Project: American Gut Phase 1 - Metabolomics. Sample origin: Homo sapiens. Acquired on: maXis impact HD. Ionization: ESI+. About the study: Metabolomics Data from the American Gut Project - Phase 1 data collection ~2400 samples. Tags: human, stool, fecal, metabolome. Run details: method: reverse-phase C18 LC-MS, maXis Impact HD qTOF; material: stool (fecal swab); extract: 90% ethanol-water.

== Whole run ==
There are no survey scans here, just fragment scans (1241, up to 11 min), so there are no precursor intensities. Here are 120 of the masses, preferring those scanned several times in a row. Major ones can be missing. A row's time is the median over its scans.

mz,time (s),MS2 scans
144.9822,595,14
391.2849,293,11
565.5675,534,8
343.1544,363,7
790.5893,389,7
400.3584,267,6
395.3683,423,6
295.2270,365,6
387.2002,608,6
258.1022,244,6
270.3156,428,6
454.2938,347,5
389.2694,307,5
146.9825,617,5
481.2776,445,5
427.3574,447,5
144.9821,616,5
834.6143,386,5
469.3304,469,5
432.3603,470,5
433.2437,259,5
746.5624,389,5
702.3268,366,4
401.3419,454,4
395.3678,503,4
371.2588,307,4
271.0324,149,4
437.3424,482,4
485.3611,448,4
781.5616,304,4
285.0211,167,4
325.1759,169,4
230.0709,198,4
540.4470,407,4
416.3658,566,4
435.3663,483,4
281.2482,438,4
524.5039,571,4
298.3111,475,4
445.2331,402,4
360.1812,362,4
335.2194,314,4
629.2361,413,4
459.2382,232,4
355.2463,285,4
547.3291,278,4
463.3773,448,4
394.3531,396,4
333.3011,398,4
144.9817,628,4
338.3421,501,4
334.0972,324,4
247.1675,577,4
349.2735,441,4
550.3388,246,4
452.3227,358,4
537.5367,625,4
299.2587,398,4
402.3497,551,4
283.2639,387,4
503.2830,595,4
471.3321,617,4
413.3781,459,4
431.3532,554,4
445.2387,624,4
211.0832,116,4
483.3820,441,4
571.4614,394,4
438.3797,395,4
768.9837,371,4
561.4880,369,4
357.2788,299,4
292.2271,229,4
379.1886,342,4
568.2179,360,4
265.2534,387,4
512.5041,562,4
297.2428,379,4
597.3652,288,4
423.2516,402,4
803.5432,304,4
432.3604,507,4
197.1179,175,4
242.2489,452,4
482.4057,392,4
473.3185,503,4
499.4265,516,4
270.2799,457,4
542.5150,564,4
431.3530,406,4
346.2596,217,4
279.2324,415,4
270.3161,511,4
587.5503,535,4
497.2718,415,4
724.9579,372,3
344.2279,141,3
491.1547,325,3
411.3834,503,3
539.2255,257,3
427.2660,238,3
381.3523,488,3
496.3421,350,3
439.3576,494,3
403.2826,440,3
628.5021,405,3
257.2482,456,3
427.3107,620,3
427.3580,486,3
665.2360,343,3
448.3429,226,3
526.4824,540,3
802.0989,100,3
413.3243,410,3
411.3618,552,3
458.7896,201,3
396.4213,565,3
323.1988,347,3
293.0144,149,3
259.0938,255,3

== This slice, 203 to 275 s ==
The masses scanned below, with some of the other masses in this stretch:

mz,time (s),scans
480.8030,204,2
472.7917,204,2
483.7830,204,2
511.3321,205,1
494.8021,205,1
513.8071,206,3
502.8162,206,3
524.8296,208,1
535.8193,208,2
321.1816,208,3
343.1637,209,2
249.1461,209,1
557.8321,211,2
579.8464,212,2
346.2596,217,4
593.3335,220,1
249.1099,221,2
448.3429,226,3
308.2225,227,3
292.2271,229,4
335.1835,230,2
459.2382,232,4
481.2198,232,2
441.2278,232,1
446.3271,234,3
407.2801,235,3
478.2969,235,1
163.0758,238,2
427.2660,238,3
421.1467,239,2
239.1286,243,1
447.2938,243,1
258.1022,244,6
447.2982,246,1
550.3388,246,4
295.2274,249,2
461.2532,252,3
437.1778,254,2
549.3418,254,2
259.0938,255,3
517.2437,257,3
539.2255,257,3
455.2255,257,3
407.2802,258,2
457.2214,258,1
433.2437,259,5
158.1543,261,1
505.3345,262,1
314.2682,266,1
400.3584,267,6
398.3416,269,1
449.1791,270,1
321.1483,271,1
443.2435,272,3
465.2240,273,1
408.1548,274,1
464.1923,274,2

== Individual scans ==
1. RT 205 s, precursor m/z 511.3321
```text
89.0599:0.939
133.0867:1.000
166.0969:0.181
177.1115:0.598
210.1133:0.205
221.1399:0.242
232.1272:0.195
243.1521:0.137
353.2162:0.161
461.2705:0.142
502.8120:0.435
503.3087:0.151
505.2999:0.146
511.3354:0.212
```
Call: Small ions: 166.0969 C8H12N3O+, 89.0599 C4H9O2+. Possible markers: 89.0599 (polyethylene glycol unit).

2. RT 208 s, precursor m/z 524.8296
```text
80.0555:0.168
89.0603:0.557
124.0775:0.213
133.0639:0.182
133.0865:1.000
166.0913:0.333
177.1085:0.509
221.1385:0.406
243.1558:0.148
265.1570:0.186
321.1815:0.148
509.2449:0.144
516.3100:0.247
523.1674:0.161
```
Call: Small ions: 133.0865 C6H13O3+, 89.0603 C4H9O2+. Possible markers: 133.0865 (polyethylene glycol unit), 89.0603 (polyethylene glycol unit).

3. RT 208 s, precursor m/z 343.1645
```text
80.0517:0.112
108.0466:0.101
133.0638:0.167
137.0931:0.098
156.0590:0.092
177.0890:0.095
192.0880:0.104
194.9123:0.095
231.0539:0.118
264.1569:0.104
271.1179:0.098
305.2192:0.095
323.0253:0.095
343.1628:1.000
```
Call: Best ion formula, uncertain: C17H24N2NaO4+. This ion alone may not settle the call.

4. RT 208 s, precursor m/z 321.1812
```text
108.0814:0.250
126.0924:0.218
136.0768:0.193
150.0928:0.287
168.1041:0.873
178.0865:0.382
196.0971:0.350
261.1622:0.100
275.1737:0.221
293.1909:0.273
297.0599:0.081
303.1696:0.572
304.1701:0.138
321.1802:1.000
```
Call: Best ion formula, uncertain: C17H25N2O4+. This scan alone may not settle the call.

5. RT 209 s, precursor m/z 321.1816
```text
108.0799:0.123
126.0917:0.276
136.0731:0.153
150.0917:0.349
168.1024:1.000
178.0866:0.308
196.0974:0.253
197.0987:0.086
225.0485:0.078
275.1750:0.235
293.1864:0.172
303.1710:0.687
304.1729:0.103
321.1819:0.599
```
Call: Likely formula C17H24N2O4 ([M+H]+, ion C17H25N2O4+). (p = 0.88).
Assigned peaks: m/z 321.1819 C17H25N2O4+ precursor | m/z 303.1710 C17H23N2O3+ | m/z 293.1864 C16H25N2O3+ | m/z 275.1750 C16H23N2O2+ | m/z 196.0974 C10H14NO3+ | m/z 178.0866 C10H12NO2+ | m/z 168.1024 C9H14NO2+ | m/z 150.0917 C9H12NO+ | m/z 126.0917 C7H12NO+ | m/z 108.0799 C7H10N+

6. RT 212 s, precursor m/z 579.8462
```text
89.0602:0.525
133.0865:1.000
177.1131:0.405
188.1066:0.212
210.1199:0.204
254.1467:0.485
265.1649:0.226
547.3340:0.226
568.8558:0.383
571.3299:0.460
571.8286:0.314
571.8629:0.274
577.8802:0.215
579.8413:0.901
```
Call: Small ions: 133.0865 C6H13O3+, 89.0602 C4H9O2+. Possible markers: 133.0865 (polyethylene glycol unit), 89.0602 (polyethylene glycol unit).

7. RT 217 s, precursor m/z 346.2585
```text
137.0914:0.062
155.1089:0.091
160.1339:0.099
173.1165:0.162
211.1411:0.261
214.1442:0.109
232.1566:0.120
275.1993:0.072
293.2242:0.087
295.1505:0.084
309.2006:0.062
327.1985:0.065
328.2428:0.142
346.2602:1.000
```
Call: Best ion formula, uncertain: C18H36NO5+. This spectrum alone may not be enough to confirm it.

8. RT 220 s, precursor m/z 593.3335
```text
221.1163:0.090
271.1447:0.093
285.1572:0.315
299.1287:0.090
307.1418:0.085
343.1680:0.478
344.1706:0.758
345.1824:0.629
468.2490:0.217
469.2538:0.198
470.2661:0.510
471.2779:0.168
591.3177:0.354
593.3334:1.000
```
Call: Likely formula C33H44N4O6 ([M+H]+, ion C33H45N4O6+). (p = 0.89). Class: Tetrapyrroles and derivatives.
Assigned peaks: m/z 593.3334 C33H45N4O6+ precursor | m/z 471.2779 C31H37NO3+• | m/z 469.2538 C26H35N3O5+• | m/z 468.2490 C26H34N3O5+ | m/z 344.1706 C19H24N2O4+• | m/z 343.1680 C24H23O2+ | m/z 307.1418 C19H19N2O2+ | m/z 285.1572 C14H23NO5+• | m/z 271.1447 C16H19N2O2+ | m/z 221.1163 C13H17O3+
Ranked candidates for C33H44N4O6 [M+H]+: Urobilinogen, CCC1=C(C)C(Cc2[nH]c(Cc3[nH]c(CC4NC(=O)C(C)=C4CC)c(C)c3CCC(=O)O)c(CCC(=O)O)c2C)NC1=O, p=47% | CCC1=C(C)C(CC2=C(C)C(CCC(=O)O)C(=Cc3[nH]c(CC4=C(CC)C(C)C(=O)N4)c(C)c3CCC(=O)O)N2)NC1=O, p=4% | other, p=49%

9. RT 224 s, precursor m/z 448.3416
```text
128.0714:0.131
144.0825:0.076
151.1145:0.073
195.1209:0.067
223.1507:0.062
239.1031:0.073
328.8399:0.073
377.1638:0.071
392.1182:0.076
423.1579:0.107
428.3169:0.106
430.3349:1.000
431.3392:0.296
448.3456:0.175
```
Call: Best ion formula, uncertain: C27H46NO4+.

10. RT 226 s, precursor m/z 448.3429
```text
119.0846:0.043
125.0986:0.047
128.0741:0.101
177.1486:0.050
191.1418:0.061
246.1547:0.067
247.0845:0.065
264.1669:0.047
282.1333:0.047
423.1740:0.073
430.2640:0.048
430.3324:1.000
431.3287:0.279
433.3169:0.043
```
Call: Composition C27H46NO4+; not identified further. (p = 0.99). Class: Steroids and steroid derivatives.
Assigned peaks: m/z 430.3324 C27H44NO3+ | m/z 191.1418 C13H19O+ | m/z 177.1486 C9H21O3+ | m/z 119.0846 C9H11+

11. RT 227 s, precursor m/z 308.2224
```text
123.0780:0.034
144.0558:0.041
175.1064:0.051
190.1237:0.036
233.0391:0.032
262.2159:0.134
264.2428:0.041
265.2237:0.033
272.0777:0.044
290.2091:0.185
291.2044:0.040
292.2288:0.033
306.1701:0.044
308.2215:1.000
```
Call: Likely formula C18H29NO3 ([M+H]+, ion C18H30NO3+).

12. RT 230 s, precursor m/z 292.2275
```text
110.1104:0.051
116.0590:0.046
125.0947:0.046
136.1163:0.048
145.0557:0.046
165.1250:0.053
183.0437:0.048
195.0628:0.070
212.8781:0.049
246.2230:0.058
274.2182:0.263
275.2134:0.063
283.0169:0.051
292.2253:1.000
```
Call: Best ion formula, uncertain: C18H30NO2+.

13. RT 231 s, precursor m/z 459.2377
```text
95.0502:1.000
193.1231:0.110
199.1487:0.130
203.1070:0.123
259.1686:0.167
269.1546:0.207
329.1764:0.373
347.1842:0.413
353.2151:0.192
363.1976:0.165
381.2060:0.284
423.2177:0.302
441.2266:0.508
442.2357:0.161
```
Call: Best ion formula, uncertain: C26H35O7+. (p = 0.81).
Assigned peaks: m/z 442.2357 C26H34O6+• | m/z 441.2266 C26H33O6+ | m/z 423.2177 C26H31O5+ | m/z 381.2060 C24H29O4+ | m/z 347.1842 C20H27O5+ | m/z 269.1546 C18H21O2+ | m/z 259.1686 C17H23O2+ | m/z 203.1070 C13H15O2+ | m/z 199.1487 C15H19+ | m/z 193.1231 C12H17O2+

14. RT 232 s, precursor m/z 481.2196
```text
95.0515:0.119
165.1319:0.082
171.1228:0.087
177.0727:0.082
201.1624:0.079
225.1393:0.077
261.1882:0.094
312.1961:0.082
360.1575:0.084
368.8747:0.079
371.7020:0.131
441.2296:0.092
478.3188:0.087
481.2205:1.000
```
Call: Best ion formula, uncertain: C26H34NaO7+. This ion alone may not settle the call.

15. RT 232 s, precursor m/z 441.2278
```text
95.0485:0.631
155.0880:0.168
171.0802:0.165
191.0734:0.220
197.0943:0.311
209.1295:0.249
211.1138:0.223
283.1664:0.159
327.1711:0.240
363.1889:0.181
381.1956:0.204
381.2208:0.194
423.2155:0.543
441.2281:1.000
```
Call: Best ion formula, uncertain: C26H33O6+. This ion alone may not settle the call.

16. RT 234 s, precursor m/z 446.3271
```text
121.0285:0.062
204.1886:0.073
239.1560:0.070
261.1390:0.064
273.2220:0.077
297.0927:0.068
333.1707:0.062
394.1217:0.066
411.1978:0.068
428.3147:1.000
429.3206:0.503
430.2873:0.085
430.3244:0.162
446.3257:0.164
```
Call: Composition C27H44NO4+; not identified further. (p = 0.98).
Assigned peaks: m/z 446.3257 C27H44NO4+ precursor | m/z 429.3206 C27H43NO3+• | m/z 428.3147 C27H42NO3+ | m/z 273.2220 C19H29O+ | m/z 121.0285 C7H5O2+

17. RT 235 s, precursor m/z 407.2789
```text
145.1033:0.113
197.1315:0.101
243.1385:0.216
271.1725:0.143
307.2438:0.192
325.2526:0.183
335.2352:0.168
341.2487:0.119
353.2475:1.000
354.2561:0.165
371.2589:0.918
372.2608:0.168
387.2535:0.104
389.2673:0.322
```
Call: Tentatively 3-alpha-7-beta-12-keto, CC(CCC(=O)O)C1CCC2C3C(O)CC4CC(O)CCC4(C)C3CC(=O)C12C (C24H38O5, [M+H]+). (p = 0.54). Class: Steroids and steroid derivatives.
Assigned peaks: m/z 389.2673 C24H37O4+ | m/z 371.2589 C24H35O3+ | m/z 354.2561 C24H34O2+• | m/z 353.2475 C24H33O2+ | m/z 341.2487 C23H33O2+ | m/z 335.2352 C24H31O+ | m/z 325.2526 C23H33O+ | m/z 197.1315 C15H17+
Ranked candidates for C24H38O5 [M+H]+: 3-alpha-7-beta-12-keto, CC(CCC(=O)O)C1CCC2C3C(O)CC4CC(O)CCC4(C)C3CC(=O)C12C, p=54% | 3alpha,12beta-Dihydroxy-11-oxo-5beta-cholan-24-oic Acid, CC(CCC(=O)O)C1CCC2C3CCC4CC(O)CCC4(C)C3C(=O)C(O)C12C, p=5% | CC(CCC(=O)O)C1CC(=O)C2C3CCC4CC(O)CCC4(C)C3CC(O)C12C, p=4% | other, p=37%

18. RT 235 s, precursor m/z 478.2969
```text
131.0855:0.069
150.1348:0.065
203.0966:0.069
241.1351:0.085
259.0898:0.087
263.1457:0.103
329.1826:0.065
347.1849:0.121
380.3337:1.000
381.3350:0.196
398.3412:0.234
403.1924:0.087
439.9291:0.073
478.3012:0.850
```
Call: Precursor loses SO3 to 398.3412. Small ions: 131.0855 C10H11+.

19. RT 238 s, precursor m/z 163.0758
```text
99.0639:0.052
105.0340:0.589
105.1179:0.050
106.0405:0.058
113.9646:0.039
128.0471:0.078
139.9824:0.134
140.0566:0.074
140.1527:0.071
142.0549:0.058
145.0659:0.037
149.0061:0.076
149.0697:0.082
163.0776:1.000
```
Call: Tentative formulas, best first: C10H11O2+, score 0.56.

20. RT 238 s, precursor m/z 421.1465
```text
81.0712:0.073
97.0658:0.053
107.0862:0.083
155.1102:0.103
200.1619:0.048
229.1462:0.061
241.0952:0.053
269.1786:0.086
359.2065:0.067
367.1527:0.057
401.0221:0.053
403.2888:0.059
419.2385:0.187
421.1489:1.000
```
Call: Small ions: 107.0862 C8H11+.

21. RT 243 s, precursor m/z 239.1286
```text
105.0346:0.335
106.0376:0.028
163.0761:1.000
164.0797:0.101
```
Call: Best ion formula, uncertain: C13H19O4+. This scan alone may not settle the call.

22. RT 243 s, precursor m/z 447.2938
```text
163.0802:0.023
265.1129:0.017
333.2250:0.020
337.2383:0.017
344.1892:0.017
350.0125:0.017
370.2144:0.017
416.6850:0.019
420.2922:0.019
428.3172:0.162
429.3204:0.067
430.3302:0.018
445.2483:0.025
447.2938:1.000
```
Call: Best ion formula, uncertain: C21H44NaO8+. This ion alone may not settle the call.

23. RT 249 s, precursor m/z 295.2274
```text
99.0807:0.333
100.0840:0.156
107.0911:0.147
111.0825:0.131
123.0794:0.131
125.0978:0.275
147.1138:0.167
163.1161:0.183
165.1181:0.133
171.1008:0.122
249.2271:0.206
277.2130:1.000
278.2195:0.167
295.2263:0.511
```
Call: Composition C18H31O3+; not identified further.

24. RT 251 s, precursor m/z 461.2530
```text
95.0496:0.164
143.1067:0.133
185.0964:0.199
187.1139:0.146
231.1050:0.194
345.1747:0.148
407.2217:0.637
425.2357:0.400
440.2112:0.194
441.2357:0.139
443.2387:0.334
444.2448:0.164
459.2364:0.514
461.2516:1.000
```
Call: Best ion formula, uncertain: C26H37O7+.

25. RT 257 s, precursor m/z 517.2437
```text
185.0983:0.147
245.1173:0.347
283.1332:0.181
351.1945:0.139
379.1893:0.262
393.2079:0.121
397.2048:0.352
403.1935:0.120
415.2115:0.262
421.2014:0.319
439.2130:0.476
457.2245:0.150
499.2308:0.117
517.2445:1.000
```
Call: Likely formula C28H36O9 ([M+H]+, ion C28H37O9+). (p = 0.93).
Assigned peaks: m/z 517.2445 C28H37O9+ precursor | m/z 499.2308 C28H35O8+ | m/z 439.2130 C26H31O6+ | m/z 421.2014 C26H29O5+ | m/z 415.2115 C24H31O6+ | m/z 403.1935 C19H31O9+ | m/z 379.1893 C24H27O4+ | m/z 351.1945 C23H27O3+ | m/z 283.1332 C18H19O3+ | m/z 245.1173 C15H17O3+

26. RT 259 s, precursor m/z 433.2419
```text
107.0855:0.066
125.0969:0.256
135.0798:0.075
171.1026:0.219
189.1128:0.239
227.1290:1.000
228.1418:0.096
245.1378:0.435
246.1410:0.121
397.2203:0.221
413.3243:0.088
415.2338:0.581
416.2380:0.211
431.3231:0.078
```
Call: Best ion formula, uncertain: C21H37O9+. This scan alone may not settle the call. (p = 0.61).
Assigned peaks: m/z 415.2338 C21H35O8+ | m/z 397.2203 C21H33O7+ | m/z 245.1378 C12H21O5+ | m/z 189.1128 C9H17O4+ | m/z 135.0798 C9H11O+ | m/z 107.0855 C8H11+

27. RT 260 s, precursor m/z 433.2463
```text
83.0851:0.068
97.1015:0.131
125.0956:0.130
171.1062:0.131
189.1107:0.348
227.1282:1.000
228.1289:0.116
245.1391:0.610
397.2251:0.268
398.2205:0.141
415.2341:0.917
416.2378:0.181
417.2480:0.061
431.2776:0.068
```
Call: Best ion formula, uncertain: C21H37O9+.
Assigned peaks: m/z 415.2341 C21H35O8+ | m/z 245.1391 C12H21O5+ | m/z 227.1282 C12H19O4+ | m/z 189.1107 C9H17O4+ | m/z 125.0956 C8H13O+ | m/z 97.1015 C7H13+ | m/z 83.0851 C6H11+

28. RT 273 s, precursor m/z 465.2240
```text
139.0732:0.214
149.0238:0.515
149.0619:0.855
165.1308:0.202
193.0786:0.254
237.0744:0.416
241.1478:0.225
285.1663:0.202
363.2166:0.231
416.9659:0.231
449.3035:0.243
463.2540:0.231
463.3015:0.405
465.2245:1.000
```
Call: Best ion formula, uncertain: C26H34NaO6+. This ion alone may not settle the call. Much of the strong signal is not assigned to this ion.

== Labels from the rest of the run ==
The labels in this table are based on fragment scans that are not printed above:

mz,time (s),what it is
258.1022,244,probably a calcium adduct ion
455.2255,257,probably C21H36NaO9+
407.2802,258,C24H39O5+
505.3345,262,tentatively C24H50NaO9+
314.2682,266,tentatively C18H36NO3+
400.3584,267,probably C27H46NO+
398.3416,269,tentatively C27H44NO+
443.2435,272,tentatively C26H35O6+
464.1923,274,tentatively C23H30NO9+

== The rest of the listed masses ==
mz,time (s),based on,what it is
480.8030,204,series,"probably an ethoxylated polymer, one of a series 44.026 Da apart in neutral mass"
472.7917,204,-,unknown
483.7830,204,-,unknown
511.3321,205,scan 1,unknown
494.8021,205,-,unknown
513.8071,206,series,"probably an ethoxylated polymer, one of a series 44.026 Da apart in neutral mass"
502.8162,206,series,"probably an ethoxylated polymer, one of a series 44.026 Da apart in neutral mass"
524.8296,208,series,"probably an ethoxylated polymer, one of a series 44.026 Da apart in neutral mass"
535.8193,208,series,"probably an ethoxylated polymer, one of a series 44.026 Da apart in neutral mass"
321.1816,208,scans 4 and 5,probably C17H24N2O4 [M+H]+
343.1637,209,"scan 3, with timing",probably [M+Na]+ of the molecule that gives 321.1816 (C17H24N2O4)
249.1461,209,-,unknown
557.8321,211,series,"probably an ethoxylated polymer, one of a series 44.026 Da apart in neutral mass"
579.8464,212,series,"probably an ethoxylated polymer, one of a series 44.026 Da apart in neutral mass"
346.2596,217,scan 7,tentatively C18H36NO5+
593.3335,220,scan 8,probably C33H44N4O6 [M+H]+
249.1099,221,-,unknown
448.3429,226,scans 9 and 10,tentatively C27H46NO4+
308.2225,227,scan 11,probably C18H29NO3 [M+H]+
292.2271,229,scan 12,tentatively C18H30NO2+
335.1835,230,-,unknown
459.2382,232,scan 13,tentatively C26H35O7+
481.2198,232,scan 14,tentatively C26H34NaO7+
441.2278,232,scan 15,tentatively C26H33O6+
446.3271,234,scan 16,C27H44NO4+
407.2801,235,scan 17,"tentatively 3-alpha-7-beta-12-keto, C24H38O5 [M+H]+"
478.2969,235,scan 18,unknown
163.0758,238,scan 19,unknown
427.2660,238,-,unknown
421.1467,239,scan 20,unknown
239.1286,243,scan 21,tentatively C13H19O4+
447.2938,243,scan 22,tentatively C21H44NaO8+
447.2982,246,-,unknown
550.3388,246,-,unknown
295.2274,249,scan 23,probably C18H31O3+
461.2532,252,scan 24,tentatively C26H37O7+
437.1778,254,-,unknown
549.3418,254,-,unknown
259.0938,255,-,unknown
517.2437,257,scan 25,probably C28H36O9 [M+H]+
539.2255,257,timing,probably [M+Na]+ of the molecule that gives 517.2437 (C28H36O9)
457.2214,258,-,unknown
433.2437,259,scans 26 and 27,tentatively C21H37O9+
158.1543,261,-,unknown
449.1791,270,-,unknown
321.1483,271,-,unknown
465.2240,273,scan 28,tentatively C26H34NaO6+ (the spectrum may be mixed)
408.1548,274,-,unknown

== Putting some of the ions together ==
- At 208 s, 2 masses probably come from one molecule, C17H24N2O4: 321.1816 [M+H]+ and 343.1637 [M+Na]+.
- At 257 s, 2 masses probably come from one molecule, C28H36O9: 517.2437 [M+H]+ and 539.2255 [M+Na]+.